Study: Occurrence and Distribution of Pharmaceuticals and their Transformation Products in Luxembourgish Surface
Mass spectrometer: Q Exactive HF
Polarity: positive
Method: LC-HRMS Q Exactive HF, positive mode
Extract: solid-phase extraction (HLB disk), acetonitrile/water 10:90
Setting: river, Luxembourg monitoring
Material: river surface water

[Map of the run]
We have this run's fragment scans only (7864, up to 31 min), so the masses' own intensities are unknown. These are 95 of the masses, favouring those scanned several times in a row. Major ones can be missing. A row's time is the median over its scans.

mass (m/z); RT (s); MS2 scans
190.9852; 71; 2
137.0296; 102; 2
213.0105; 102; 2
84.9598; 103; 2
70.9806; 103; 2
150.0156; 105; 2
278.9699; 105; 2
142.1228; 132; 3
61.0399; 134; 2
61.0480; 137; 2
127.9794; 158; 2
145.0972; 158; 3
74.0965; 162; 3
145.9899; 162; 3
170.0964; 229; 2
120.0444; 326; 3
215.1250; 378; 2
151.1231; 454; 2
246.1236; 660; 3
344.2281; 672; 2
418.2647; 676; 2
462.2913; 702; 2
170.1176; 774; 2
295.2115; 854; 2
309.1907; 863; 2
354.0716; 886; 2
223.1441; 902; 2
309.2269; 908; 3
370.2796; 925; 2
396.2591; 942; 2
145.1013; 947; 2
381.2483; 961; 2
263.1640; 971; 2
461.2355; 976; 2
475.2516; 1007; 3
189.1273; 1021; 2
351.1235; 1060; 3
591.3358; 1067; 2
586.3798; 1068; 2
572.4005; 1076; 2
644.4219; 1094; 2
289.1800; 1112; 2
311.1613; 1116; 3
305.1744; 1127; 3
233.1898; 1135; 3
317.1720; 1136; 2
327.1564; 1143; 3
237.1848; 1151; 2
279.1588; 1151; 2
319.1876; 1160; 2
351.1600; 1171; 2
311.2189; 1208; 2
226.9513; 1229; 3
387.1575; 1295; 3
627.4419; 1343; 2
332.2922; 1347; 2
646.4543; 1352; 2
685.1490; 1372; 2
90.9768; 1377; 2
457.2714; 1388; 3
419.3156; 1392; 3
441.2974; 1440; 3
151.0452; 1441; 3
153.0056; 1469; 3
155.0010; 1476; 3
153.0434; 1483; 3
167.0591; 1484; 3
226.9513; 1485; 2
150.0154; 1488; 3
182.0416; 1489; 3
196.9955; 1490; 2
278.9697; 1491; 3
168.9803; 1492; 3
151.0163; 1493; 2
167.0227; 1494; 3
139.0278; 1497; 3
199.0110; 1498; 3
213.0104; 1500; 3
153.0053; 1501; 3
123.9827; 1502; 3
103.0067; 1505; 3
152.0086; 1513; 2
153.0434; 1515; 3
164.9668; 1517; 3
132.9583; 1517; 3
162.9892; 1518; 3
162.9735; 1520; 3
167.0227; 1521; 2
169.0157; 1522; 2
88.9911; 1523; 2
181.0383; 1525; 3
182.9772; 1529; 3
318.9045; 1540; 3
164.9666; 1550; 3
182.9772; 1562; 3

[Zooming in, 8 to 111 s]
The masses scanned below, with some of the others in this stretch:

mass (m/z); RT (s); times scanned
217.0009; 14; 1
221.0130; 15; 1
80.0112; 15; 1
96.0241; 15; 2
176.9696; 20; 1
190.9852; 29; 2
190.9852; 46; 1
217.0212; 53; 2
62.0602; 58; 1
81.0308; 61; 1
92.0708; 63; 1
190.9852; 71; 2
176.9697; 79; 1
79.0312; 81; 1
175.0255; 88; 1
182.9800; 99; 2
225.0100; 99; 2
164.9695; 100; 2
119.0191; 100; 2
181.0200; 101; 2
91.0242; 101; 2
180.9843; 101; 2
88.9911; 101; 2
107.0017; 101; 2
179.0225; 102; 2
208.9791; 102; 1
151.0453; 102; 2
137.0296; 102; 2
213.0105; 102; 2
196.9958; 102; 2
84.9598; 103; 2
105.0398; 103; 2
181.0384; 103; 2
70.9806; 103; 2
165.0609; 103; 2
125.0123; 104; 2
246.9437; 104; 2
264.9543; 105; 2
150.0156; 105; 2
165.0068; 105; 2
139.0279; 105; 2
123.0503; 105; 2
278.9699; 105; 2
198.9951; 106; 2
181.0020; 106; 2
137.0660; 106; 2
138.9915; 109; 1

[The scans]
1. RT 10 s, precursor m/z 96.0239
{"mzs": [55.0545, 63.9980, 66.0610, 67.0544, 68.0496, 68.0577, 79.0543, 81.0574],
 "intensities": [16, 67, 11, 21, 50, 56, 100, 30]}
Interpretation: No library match. Formula: undetermined. Neutral losses: CH4O to 63.9980.

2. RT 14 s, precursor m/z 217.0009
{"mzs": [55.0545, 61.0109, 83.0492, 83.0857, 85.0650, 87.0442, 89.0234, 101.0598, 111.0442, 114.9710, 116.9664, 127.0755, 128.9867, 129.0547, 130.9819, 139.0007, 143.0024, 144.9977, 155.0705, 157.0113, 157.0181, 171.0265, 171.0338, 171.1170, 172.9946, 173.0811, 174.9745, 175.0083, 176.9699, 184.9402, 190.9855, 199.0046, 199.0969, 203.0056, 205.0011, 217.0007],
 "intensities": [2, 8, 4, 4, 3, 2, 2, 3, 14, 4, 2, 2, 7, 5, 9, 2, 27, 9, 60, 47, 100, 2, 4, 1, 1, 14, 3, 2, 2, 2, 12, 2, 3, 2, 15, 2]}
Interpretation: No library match. Formula: undetermined.

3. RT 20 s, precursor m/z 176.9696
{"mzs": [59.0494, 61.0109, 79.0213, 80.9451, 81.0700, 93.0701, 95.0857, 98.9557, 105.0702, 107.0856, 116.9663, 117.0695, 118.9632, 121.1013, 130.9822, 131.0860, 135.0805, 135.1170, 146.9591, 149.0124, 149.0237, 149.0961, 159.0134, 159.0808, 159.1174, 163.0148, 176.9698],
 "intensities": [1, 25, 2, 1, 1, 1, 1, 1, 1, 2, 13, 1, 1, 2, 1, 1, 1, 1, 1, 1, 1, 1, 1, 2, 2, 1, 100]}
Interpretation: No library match. Formula: undetermined.

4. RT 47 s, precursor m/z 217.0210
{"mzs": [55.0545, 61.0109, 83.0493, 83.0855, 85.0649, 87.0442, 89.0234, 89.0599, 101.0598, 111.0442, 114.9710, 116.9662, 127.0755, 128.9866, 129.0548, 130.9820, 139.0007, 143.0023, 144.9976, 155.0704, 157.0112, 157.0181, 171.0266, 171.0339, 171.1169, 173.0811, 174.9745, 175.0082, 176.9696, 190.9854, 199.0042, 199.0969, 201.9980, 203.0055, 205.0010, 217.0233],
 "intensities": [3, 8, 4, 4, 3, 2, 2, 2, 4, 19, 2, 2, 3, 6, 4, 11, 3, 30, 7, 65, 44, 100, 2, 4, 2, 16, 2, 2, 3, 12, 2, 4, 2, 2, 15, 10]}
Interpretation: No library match. Formula: undetermined.

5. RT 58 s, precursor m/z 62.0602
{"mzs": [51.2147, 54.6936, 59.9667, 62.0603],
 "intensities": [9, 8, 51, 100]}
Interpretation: Best ion formula, uncertain: C2H8NO+. Possibly formed in the source.

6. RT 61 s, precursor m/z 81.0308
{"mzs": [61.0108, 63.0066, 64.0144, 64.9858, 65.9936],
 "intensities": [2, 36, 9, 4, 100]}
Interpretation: Best ion formula, uncertain: C3H6NaO+. This ion alone may not settle the call.

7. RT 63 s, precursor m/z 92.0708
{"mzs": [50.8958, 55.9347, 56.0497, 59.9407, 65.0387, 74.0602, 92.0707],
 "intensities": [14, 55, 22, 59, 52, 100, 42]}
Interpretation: C3H10NO2+; most likely C3H9NO2 as [M+H]+. No structure assigned.

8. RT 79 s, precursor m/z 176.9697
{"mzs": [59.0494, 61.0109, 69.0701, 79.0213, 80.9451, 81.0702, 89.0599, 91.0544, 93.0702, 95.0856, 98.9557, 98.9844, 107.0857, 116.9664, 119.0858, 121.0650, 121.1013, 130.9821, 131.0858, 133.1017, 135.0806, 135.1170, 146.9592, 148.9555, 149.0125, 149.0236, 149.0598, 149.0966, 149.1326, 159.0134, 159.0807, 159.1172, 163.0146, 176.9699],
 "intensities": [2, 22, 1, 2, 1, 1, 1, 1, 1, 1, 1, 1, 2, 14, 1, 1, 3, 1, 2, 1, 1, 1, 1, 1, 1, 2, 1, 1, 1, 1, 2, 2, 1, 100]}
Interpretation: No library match. Formula: undetermined.

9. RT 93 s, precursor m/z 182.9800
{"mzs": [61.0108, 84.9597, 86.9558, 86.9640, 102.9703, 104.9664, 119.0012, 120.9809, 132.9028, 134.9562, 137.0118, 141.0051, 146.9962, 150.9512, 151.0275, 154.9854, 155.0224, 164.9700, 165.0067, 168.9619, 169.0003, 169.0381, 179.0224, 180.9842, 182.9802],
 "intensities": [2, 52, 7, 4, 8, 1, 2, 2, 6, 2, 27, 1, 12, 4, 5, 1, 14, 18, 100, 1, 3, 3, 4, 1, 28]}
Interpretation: Likely calcium adduct ion: CaCH4N4O3Na+. (p = 0.69)

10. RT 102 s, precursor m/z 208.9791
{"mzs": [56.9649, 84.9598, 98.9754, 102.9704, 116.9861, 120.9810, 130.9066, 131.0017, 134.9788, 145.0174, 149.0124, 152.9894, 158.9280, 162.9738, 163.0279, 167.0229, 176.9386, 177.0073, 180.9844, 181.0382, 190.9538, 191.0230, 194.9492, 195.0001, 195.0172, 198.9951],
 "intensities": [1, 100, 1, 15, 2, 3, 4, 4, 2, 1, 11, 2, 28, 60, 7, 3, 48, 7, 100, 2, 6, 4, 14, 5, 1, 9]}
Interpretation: Likely calcium adduct ion: CaC4H9O5S+. (p = 0.72)

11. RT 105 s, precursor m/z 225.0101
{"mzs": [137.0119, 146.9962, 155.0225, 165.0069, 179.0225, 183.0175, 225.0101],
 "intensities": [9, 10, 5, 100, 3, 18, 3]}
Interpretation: Best ion formula, uncertain: C7H10KN2O2S+. (p = 0.85).
Fragment ions: m/z 137.0119 C4H6KN2O+; m/z 146.9962 C5H4KN2O+; m/z 155.0225 C4H8KN2O2+; m/z 165.0069 C5H6KN2O2+; m/z 225.0101 C7H10KN2O2S+ (precursor)

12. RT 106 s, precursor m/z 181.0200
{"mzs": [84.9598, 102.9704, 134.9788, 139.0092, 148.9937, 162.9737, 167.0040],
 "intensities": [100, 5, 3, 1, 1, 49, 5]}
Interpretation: Reads as inorganic or metal-containing ion. (p = 0.80)

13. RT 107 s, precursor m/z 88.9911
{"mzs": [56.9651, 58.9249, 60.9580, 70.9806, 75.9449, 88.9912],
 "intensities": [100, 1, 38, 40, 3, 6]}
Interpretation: Reads as inorganic or metal-containing ion. (p = 0.80)

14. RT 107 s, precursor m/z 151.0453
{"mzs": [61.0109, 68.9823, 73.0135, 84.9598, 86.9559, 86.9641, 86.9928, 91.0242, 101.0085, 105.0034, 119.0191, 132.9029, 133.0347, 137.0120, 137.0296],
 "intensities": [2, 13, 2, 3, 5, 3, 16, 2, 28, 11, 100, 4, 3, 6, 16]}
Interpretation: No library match. Formula: undetermined. Neutral losses: CH4O to 119.0191, C2H6O to 105.0034.

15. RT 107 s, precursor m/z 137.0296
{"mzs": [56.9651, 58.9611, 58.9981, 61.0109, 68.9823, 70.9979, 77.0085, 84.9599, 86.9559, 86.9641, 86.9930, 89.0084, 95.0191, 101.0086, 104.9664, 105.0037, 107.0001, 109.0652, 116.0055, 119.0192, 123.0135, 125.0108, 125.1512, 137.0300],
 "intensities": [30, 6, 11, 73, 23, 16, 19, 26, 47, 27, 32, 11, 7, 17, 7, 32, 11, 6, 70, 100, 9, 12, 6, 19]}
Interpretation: Likely magnesium adduct ion: MgC2H9O5+. This scan alone may not settle the call. (p = 0.78)

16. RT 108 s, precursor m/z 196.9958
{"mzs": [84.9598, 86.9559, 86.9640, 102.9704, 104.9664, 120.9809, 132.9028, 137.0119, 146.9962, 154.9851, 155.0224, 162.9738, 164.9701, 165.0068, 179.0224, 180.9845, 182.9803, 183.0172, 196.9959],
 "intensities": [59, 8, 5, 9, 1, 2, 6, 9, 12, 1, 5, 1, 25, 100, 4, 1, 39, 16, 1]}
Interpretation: Likely calcium adduct ion: CaC2H6N4O3Na+. (p = 0.73)

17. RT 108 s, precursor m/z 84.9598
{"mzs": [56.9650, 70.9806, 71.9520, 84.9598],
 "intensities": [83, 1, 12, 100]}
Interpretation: Reads as inorganic or metal-containing ion. This scan alone may not settle the call. (p = 0.72)

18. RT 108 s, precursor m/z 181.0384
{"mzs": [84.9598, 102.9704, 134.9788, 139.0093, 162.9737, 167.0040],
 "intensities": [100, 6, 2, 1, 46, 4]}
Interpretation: Reads as inorganic or metal-containing ion. (p = 0.80)

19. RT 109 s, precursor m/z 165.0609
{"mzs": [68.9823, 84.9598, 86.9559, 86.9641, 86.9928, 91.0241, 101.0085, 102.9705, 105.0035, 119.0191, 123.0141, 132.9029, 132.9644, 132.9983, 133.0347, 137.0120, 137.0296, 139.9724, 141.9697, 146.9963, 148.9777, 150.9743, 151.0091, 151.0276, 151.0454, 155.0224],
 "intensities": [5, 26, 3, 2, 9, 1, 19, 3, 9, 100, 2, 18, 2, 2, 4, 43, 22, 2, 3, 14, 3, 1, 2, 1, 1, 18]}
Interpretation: Likely magnesium adduct ion: MgC4H13O5+. This scan alone may not settle the call. (p = 0.92)

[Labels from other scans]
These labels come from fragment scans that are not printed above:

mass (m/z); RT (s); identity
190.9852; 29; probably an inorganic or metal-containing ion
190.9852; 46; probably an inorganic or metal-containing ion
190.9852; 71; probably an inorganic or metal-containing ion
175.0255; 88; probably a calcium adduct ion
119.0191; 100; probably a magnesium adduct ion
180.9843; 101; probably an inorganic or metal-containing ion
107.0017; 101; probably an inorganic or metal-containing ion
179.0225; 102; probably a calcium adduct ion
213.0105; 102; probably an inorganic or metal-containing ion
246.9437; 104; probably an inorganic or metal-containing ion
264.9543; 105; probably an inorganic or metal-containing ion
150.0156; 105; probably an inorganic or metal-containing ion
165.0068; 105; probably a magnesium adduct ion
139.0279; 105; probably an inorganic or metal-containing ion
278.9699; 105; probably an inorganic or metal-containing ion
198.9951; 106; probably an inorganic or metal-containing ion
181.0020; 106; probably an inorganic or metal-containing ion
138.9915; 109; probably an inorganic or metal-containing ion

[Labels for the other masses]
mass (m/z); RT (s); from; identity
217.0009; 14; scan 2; unknown
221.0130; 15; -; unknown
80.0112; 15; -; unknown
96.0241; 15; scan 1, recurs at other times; unknown (perhaps background, or a peak's tail)
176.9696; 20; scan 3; unknown
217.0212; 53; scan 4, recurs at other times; unknown (perhaps background, or a peak's tail)
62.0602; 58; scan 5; tentatively C2H8NO+
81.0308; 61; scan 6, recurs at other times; tentatively C3H6NaO+ (perhaps background, or a peak's tail)
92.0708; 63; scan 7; probably C3H9NO2 [M+H]+
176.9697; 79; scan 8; unknown
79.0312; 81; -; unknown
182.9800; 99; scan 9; probably a calcium adduct ion
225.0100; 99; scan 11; tentatively C7H10KN2O2S+
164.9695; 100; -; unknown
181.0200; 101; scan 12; probably an inorganic or metal-containing ion
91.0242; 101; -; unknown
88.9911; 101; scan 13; probably an inorganic or metal-containing ion
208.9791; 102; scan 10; probably a calcium adduct ion
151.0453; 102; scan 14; unknown
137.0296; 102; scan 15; probably a magnesium adduct ion
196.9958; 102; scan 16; probably a calcium adduct ion
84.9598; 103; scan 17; probably an inorganic or metal-containing ion
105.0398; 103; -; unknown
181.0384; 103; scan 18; probably an inorganic or metal-containing ion
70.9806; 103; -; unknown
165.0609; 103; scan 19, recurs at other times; probably a magnesium adduct ion (perhaps background, or a peak's tail)
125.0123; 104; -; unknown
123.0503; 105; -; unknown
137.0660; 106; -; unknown